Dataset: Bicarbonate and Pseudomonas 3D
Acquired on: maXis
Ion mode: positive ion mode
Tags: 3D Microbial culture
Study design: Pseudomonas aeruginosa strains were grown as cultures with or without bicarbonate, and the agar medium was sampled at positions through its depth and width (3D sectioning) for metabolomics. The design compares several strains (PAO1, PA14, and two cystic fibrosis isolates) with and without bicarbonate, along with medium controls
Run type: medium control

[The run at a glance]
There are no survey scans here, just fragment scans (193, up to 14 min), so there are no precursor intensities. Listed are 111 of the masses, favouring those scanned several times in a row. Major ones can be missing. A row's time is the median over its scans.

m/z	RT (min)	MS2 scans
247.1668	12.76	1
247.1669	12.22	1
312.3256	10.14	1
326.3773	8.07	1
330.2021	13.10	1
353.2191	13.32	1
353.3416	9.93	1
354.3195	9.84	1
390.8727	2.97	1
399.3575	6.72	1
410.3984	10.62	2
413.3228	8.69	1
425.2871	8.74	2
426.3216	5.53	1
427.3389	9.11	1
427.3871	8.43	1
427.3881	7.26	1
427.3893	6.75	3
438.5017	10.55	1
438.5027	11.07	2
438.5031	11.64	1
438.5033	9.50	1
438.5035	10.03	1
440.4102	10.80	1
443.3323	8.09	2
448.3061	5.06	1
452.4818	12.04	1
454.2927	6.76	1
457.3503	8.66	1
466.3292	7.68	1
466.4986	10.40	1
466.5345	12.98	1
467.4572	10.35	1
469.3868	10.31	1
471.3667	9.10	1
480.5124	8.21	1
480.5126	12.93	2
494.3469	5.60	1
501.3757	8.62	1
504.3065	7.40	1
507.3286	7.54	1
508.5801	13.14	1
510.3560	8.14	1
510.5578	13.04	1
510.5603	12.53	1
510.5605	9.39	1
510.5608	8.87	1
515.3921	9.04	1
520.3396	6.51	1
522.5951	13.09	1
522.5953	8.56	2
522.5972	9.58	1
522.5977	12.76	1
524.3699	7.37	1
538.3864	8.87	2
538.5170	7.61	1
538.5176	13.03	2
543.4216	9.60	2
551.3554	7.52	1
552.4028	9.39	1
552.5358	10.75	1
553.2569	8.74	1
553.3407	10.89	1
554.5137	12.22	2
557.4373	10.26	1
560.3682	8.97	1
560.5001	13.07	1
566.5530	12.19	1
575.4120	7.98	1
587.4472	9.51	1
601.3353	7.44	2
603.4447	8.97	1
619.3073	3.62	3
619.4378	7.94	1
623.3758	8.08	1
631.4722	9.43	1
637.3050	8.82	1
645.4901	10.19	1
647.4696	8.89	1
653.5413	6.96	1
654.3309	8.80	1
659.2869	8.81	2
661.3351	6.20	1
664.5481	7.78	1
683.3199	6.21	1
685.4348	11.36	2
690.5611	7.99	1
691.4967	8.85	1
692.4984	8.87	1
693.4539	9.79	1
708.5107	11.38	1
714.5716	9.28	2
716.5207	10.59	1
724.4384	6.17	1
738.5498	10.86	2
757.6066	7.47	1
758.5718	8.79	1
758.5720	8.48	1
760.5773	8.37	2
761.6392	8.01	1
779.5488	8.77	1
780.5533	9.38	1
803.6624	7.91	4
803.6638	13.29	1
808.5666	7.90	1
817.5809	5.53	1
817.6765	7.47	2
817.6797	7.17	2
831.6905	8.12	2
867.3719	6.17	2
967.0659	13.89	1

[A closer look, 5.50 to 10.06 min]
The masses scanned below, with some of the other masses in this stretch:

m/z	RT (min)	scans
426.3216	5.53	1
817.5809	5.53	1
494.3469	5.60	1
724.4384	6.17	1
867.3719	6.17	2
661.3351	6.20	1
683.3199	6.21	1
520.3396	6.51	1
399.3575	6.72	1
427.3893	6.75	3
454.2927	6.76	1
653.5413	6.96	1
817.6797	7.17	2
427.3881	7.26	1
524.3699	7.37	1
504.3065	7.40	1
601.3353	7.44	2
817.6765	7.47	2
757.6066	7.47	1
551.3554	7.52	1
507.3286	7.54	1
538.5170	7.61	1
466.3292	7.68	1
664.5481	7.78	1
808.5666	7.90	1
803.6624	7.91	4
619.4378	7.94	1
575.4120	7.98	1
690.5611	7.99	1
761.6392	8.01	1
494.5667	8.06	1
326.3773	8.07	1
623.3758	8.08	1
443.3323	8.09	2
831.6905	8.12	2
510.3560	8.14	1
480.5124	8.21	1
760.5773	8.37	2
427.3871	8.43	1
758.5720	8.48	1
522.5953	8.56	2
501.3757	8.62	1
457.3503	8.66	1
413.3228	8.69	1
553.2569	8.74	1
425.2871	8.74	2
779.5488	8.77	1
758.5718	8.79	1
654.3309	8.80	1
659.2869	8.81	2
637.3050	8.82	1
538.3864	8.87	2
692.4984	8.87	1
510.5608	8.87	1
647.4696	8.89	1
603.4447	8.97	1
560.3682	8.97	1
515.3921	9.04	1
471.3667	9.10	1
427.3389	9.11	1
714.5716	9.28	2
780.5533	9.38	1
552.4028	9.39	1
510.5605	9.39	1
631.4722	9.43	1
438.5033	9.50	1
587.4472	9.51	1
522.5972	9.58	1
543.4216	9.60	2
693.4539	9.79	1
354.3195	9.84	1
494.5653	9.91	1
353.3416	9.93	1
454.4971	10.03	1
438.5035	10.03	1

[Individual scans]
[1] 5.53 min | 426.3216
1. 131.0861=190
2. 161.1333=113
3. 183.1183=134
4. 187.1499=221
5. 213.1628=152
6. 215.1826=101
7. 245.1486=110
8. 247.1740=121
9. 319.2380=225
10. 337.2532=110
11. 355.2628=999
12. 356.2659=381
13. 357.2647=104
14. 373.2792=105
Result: Tentatively cholic acid, CC(CCC(=O)O)C1CCC2C3C(O)CC4CC(O)CCC4(C)C3CC(O)C12C or a related isomer (C24H40O5, [M+NH4]+). Class: Steroids and steroid derivatives.
Candidates for C24H40O5 [M+NH4]+, with the chance of each:
cholic acid, CC(CCC(=O)O)C1CCC2C3C(O)CC4CC(O)CCC4(C)C3CC(O)C12C (0.32)
Muricholic acid, CC(CCC(=O)O)C1CCC2C3C(O)C(O)C4CC(O)CCC4(C)C3CCC12C (0.12)
1,3,12-Trihydroxycholan-24-oic acid, CC(CCC(=O)O)C1CCC2C3CCC4CC(O)CC(O)C4(C)C3CC(O)C12C (0.04)
CC(CCC(=O)O)C1CC(O)C2C3CCC4CC(O)CCC4(C)C3C(O)CC12C (0.04)
1beta,3alpha,7alpha-Trihydroxy-5beta-cholan-24-oic Acid, CC(CCC(=O)O)C1CCC2C3C(O)CC4CC(O)CC(O)C4(C)C3CCC12C (0.03)
something else (0.45)
Assigned peaks:
131.0861 C10H11+
161.1333 C12H17+
213.1628 C16H21+
337.2532 C24H33O+
355.2628 C24H35O2+

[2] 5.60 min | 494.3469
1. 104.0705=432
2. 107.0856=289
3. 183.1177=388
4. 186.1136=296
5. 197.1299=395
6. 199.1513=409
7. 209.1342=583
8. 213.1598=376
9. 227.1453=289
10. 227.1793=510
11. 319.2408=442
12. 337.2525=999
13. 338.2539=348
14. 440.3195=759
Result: Ion formula C28H48NO6+; adduct and structure open.

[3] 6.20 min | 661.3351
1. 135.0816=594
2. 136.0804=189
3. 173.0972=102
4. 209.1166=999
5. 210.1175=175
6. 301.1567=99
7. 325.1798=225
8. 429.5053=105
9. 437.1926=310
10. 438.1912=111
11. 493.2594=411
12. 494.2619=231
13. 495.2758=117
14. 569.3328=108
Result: Ion formula probably C39H49O9+. A better scan would help confirm this.
Candidates for C39H48O9 [M+H]+, with the chance of each:
CC(C)(c1ccc(OCC(O)CO)cc1)c1ccc(OCC(O)COc2ccc(C(C)(C)c3ccc(OCC(O)CO)cc3)cc2)cc1 (0.32)
COC(O)COc1ccc(C(C)(C)c2ccc(OCC(O)COc3ccc(C(C)(C)c4ccc(OCC(O)OC)cc4)cc3)cc2)cc1 (0.04)
something else (0.64)
Assigned peaks:
173.0972 C12H13O+
209.1166 C12H17O3+
301.1567 C22H21O+
325.1798 C21H25O3+
437.1926 C26H29O6+
438.1912 C22H30O9+•
493.2594 C30H37O6+ (loss of C9H12O3)
495.2758 C30H39O6+ (loss of C9H10O3)

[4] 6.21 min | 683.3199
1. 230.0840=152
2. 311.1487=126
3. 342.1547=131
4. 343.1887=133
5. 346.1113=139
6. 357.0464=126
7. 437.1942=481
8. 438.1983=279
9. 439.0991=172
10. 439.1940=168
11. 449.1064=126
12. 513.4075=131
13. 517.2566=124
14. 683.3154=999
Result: Ion formula probably C39H48NaO9+. Another ion of the same compound would help confirm this.

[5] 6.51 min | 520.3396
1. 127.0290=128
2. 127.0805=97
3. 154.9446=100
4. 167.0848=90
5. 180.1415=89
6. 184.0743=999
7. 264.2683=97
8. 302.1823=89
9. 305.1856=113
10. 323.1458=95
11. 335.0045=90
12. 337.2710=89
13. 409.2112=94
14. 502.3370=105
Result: C26H51NO7P+; most likely C26H50NO7P as [M+H]+. No structure assigned. Class: Glycerophospholipids.
Assigned peaks:
167.0848 C13H11+
264.2683 C18H34N+
305.1856 C15H30O4P+
337.2710 C21H37O3+ (loss of C5H14NO4P)

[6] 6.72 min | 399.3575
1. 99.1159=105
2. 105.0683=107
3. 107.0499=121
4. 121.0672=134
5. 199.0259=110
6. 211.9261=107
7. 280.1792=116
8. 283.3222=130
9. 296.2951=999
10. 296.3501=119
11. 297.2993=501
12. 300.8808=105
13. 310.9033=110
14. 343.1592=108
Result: Ion formula probably C23H47N2O3+.

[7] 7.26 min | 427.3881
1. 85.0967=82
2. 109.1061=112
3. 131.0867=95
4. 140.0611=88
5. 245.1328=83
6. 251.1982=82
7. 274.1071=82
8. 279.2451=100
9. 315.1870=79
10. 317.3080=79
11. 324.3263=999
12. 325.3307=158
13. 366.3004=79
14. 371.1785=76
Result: C25H51N2O3+; most likely C25H50N2O3 as [M+H]+. No structure assigned. A better scan would help confirm this.
Candidates for C25H50N2O3 [M+H]+, with the chance of each:
carboxymethyl-dimethyl-[3-(octadecanoylamino)propyl]azanium, CCCCCCCCCCCCCCCCCC(=O)NCCC[N+](C)(C)CC(=O)[O-] (0.35)
CC(C)CCCCCCCCCCCCCCC(=O)NCCC[N+](C)(C)CC(=O)[O-] (0.06)
something else (0.59)
Assigned peaks:
324.3263 C21H42NO+ (loss of C4H9NO2)

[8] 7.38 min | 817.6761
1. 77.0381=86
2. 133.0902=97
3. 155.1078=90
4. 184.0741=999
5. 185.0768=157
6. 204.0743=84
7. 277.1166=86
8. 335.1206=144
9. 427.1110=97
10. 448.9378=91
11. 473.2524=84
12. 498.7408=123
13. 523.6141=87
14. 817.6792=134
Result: Tentatively the lipid PC O-38:2 (C46H90NO7P, [M+NH4]+). A better scan would help confirm this.
Assigned peaks:
77.0381 C6H5+
817.6792 precursor

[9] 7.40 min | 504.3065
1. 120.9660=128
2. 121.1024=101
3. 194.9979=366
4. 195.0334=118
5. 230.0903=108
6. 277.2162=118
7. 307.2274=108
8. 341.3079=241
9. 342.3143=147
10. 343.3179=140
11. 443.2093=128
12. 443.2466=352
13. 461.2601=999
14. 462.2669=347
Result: Probably LPE 18:0, C23H48NO7P, as [M+Na]+.
Assigned peaks:
230.0903 C8H18NNaO3P+
277.2162 C18H29O2+
343.3179 C21H43O3+ (loss of C2H5NNaO4P)
461.2601 C21H43NaO7P+ (loss of C2H5N)

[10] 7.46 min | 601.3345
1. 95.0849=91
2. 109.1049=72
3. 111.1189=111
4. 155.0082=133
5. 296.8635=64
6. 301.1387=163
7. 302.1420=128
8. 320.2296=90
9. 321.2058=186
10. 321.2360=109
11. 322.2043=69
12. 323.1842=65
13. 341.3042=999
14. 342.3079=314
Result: Tentatively the lipid LPI 18:0 (C27H53O12P, [M+H]+).
Assigned peaks:
95.0849 C7H11+
301.1387 C11H26O7P+
321.2058 C19H29O4+
323.1842 C18H27O5+
341.3042 C21H41O3+

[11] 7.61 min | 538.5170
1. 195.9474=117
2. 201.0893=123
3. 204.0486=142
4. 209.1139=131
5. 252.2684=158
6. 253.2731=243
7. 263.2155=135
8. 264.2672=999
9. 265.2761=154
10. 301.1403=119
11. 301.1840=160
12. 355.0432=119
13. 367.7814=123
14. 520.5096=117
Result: C34H68NO3+; most likely C34H67NO3 as [M+H]+. No structure assigned. Much of the strong signal is not assigned to this ion.

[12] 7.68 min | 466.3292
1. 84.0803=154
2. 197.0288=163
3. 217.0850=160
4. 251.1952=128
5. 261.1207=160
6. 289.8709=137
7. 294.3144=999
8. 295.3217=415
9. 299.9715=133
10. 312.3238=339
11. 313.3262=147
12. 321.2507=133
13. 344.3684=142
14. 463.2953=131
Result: Ion formula probably C23H49NO6P+.

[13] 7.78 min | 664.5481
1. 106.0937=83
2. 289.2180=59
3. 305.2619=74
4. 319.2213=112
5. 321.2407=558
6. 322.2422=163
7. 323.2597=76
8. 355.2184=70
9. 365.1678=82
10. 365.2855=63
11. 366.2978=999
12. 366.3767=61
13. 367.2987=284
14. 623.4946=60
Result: Ion formula probably C40H74NO6+. A better scan would help confirm this.
Assigned peaks:
289.2180 C19H29O2+
321.2407 C20H33O3+
365.2855 C26H37O+
366.2978 C22H40NO3+

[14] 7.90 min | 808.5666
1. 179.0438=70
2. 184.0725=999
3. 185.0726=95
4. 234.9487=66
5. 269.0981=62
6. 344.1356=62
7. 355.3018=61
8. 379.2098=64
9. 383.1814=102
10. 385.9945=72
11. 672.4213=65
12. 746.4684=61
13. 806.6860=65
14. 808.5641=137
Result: Ion formula probably C42H83NO11P+.
Candidates, with the chance of each:
CCCCCCCCCCCCCCCC(=O)OCC(COP(=O)([O-])OCC[N+](C)(C)C)OC(=O)CCCCCCCC1OOC(CCCCCCCC)O1 as [M+H]+ (0.38)
CCCCCCCCCCCCCCCC(=O)OCC(COP(=O)(O)OCC[N+](C)(C)C)OC(=O)CCCCCCCC1OOOC1CCCCCCCC as [M]+ (0.05)
something else (0.57)
Assigned peaks:
184.0725 C5H15NO4P+
344.1356 C15H22NO8+
379.2098 C21H31O6+
808.5641 precursor

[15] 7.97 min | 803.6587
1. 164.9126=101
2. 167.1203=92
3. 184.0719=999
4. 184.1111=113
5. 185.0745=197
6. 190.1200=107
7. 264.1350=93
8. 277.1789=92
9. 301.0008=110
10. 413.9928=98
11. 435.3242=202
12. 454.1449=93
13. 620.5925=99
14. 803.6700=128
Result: Tentatively the lipid SM 40:1;O3 (C45H91N2O7P, [M+H]+). A better scan would help confirm this.
Assigned peaks:
184.0719 C5H15NO4P+
184.1111 C13H14N+
264.1350 C11H23NO4P+
277.1789 C17H25O3+
803.6700 precursor

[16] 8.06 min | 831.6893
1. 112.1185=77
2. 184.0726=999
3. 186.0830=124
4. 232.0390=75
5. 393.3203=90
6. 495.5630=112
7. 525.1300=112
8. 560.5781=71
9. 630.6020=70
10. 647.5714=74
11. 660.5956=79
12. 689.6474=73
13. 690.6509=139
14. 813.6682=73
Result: Tentatively the lipid SM 42:0;O4 (C47H97N2O8P, [M+H-H2O]+). A better scan would help confirm this.
Assigned peaks:
184.0726 C5H15NO4P+
495.5630 C33H71N2+
560.5781 C38H74NO+
647.5714 C38H80O5P+ (loss of C9H16N2O2)
690.6509 C41H89NO4P+ (loss of C6H7NO3)

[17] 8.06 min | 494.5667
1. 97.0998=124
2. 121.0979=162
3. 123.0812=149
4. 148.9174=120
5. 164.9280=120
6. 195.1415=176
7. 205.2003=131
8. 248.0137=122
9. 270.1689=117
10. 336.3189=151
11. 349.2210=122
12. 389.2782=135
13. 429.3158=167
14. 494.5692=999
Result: Ion formula probably C34H72N+. A better scan would help confirm this. Much of the strong signal is not assigned to this ion.

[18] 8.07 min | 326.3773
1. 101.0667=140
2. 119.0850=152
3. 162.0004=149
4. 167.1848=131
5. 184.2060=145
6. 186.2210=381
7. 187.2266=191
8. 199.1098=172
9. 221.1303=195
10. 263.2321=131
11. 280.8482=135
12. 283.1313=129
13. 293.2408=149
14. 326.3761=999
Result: Low-mass fragments fit 119.0850 C9H11+. No confident formula. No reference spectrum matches.

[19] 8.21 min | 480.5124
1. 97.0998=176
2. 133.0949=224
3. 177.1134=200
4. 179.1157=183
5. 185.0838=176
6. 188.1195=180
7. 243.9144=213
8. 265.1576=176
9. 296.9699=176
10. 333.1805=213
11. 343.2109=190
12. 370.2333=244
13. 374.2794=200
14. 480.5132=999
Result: Ion formula probably C32H66NO+. A better scan would help confirm this. Much of the strong signal is not assigned to this ion.

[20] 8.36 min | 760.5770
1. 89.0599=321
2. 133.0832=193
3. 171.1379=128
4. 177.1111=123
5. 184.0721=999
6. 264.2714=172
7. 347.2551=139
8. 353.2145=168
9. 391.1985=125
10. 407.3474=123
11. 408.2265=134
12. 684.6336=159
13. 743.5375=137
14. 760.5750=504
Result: Low-mass fragments fit 89.0599 C4H9O2+. Commonly read as 89.0599 (polyethylene glycol unit), though other structures fit. No confident formula. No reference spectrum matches.

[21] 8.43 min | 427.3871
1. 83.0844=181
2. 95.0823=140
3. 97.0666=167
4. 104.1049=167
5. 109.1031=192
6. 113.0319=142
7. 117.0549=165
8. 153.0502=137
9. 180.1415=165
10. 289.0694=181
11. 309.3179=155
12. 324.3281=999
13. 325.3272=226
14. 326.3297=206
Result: Ion formula probably C25H51N2O3+. Much of the strong signal is not assigned to this ion.

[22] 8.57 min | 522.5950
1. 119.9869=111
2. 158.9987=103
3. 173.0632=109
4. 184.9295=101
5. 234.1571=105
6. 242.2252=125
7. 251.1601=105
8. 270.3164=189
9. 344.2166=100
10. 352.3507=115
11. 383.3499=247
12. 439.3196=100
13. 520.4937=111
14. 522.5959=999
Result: Ion formula probably C36H76N+. A better scan would help confirm this.

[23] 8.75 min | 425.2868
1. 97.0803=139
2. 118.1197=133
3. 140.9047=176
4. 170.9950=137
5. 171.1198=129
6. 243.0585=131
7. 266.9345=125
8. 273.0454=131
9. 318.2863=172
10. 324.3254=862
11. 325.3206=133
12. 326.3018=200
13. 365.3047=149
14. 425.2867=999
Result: No confident formula. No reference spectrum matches.

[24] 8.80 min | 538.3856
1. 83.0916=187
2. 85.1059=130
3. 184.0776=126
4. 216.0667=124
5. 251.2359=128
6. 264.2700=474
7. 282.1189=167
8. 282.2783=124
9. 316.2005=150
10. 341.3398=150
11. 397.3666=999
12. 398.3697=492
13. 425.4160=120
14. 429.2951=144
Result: Ion formula probably C27H57NO7P+.

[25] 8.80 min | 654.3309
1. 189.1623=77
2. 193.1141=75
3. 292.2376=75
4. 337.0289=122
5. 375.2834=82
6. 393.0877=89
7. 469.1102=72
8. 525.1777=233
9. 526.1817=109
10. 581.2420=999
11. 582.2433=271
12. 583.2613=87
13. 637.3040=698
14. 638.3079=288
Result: Ion formula probably C33H54NO8P2+. This spectrum alone may not be enough to confirm it.
Candidates for C33H50O8P2 [M+NH4]+, with the chance of each:
CC(C)(C)c1ccc(OP2(=O)OCC3(CO2)COP(=O)(Oc2ccc(C(C)(C)C)cc2C(C)(C)C)OC3)c(C(C)(C)C)c1 (0.30)
something else (0.70)
Assigned peaks:
189.1623 C14H21+
393.0877 C15H23O8P2+
525.1777 C25H35O8P2+ (loss of C8H19N)
581.2420 C29H43O8P2+ (loss of C4H11N)
637.3040 C33H51O8P2+ (loss of NH3)

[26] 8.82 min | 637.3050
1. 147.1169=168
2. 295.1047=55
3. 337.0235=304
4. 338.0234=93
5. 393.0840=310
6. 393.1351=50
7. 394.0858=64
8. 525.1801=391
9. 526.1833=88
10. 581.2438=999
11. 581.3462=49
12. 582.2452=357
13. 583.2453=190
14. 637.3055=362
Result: Ion formula probably C33H51O8P2+.
Candidates for C33H50O8P2 [M+H]+, with the chance of each:
CC(C)(C)c1ccc(OP2(=O)OCC3(CO2)COP(=O)(Oc2ccc(C(C)(C)C)cc2C(C)(C)C)OC3)c(C(C)(C)C)c1 (0.47)
something else (0.53)
Assigned peaks:
147.1169 C11H15+
295.1047 C8H25O7P2+
393.0840 C15H23O8P2+
393.1351 C20H27O4P2+
525.1801 C25H35O8P2+ (loss of C8H16)
581.2438 C29H43O8P2+ (loss of C4H8)
637.3055 precursor

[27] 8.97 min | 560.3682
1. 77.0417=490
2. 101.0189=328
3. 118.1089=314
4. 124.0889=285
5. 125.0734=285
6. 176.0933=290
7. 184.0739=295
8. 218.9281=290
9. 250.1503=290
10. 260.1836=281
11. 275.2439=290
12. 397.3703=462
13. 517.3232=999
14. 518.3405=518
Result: Ion formula probably C27H56NNaO7P+.

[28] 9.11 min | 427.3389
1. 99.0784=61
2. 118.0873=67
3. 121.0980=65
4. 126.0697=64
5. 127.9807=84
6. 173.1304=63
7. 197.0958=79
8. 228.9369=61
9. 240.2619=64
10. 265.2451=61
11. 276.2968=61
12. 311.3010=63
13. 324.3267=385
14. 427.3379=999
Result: Low-mass fragments fit 118.0873 C5H12NO2+. No confident formula. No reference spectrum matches.

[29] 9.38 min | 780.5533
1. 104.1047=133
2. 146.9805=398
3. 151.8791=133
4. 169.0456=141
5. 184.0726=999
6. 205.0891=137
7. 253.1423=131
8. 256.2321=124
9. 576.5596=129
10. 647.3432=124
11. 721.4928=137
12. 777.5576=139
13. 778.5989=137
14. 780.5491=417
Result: Probably PC 36:5, C44H78NO8P, as [M+H]+.
Assigned peaks:
184.0726 C5H15NO4P+
205.0891 C15H11N+•
253.1423 C14H21O4+
780.5491 precursor

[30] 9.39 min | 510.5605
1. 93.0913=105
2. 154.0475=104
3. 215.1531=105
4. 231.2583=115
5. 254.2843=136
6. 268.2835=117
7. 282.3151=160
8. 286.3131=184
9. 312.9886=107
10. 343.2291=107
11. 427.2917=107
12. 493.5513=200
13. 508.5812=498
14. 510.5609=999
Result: Ion formula probably C34H72NO+. A better scan would help confirm this.

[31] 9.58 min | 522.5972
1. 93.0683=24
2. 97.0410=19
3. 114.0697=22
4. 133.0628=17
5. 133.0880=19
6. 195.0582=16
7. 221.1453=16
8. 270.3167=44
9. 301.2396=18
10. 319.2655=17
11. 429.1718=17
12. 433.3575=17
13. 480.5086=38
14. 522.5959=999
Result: Ion formula probably C36H76N+.

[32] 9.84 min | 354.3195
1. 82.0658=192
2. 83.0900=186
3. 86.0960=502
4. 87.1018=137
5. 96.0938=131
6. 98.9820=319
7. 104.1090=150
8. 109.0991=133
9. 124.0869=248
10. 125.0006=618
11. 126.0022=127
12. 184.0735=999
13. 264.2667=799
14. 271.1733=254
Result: Low-mass fragments fit 86.0960 C5H12N+, 82.0658 C5H8N+. No confident formula. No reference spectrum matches.

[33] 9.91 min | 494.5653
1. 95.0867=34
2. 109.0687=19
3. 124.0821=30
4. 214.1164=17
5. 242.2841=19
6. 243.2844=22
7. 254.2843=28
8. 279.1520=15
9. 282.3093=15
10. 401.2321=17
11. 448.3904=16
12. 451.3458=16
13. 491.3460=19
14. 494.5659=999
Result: Ion formula probably C34H72N+.

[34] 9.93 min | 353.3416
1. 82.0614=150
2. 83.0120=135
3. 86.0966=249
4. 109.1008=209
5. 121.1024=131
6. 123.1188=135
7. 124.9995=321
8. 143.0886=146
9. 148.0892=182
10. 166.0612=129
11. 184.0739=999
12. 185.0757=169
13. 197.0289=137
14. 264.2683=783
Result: Low-mass fragments fit 109.1008 C8H13+, 86.0966 C5H12N+. No confident formula. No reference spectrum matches.

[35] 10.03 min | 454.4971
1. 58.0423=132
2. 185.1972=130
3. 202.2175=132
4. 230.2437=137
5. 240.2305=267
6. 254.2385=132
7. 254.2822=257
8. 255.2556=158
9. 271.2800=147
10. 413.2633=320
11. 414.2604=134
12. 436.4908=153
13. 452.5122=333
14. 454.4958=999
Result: Ion formula probably C30H64NO+. A better scan would help confirm this. Much of the strong signal is not assigned to this ion.

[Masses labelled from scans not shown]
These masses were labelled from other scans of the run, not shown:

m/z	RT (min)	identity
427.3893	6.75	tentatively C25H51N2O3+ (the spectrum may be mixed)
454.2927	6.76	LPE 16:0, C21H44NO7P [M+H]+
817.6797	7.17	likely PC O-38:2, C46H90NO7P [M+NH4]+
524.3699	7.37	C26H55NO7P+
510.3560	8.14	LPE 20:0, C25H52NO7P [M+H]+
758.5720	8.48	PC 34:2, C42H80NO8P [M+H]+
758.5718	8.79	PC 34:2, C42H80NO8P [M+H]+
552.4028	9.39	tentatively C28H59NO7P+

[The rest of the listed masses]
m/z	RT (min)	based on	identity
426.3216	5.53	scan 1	tentatively cholic acid or an isomer, C24H40O5 [M+NH4]+
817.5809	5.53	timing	probably [2M+H]+ of the molecule that gives 426.3216 (tentatively cholic acid or an isomer)
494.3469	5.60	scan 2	probably C28H48NO6+
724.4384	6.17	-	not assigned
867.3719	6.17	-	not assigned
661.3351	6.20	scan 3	tentatively C39H49O9+
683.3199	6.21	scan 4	tentatively C39H48NaO9+
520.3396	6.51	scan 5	probably C26H50NO7P [M+H]+
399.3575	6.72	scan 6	tentatively C23H47N2O3+
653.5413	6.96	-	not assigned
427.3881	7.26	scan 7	probably C25H50N2O3 [M+H]+
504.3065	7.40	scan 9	likely LPE 18:0, C23H48NO7P [M+Na]+
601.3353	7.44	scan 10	tentatively LPI 18:0, C27H53O12P [M+H]+
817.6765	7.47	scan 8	tentatively PC O-38:2, C46H90NO7P [M+NH4]+
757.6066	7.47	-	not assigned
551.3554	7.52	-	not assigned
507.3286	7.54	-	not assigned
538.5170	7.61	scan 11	probably C34H67NO3 [M+H]+ (the spectrum may be mixed)
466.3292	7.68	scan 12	tentatively C23H49NO6P+
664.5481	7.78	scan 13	tentatively C40H74NO6+
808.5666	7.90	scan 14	tentatively C42H83NO11P+
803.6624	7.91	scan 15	tentatively SM 40:1;O3, C45H91N2O7P [M+H]+
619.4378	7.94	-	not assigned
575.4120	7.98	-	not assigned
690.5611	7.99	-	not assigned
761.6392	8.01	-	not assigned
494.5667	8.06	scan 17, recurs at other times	tentatively C34H72N+ (the spectrum may be mixed) (perhaps background, or a peak's tail)
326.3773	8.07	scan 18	not assigned
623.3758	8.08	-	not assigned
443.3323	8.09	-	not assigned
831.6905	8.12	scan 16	tentatively SM 42:0;O4, C47H97N2O8P [M+H-H2O]+
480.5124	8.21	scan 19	tentatively C32H66NO+ (the spectrum may be mixed)
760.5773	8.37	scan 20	not assigned
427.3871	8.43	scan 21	tentatively C25H51N2O3+ (the spectrum may be mixed)
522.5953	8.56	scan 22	tentatively C36H76N+
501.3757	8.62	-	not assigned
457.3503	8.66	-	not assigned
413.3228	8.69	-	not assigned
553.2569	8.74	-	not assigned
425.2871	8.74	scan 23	not assigned
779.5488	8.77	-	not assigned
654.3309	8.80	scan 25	tentatively C33H54NO8P2+
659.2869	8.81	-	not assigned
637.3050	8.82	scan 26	tentatively C33H51O8P2+
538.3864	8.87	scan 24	tentatively C27H57NO7P+
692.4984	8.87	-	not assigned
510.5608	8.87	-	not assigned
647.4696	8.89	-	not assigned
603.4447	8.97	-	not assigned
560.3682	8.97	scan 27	tentatively C27H56NNaO7P+
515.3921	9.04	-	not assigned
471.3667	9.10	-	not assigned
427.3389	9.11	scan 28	not assigned
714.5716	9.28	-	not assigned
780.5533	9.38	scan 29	likely PC 36:5, C44H78NO8P [M+H]+
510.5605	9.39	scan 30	tentatively C34H72NO+
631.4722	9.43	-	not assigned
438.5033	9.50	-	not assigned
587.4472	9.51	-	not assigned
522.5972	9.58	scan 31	tentatively C36H76N+
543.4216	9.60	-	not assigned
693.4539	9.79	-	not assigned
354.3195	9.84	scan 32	not assigned
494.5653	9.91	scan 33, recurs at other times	tentatively C34H72N+ (perhaps background, or a peak's tail)
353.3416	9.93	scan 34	not assigned
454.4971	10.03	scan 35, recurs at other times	tentatively C30H64NO+ (the spectrum may be mixed) (perhaps background, or a peak's tail)
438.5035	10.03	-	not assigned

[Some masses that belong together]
- At 5.53 min, 2 masses probably come from one molecule, tentatively cholic acid or an isomer (C24H40O5): 426.3216 [M+NH4]+ and 817.5809 [2M+H]+.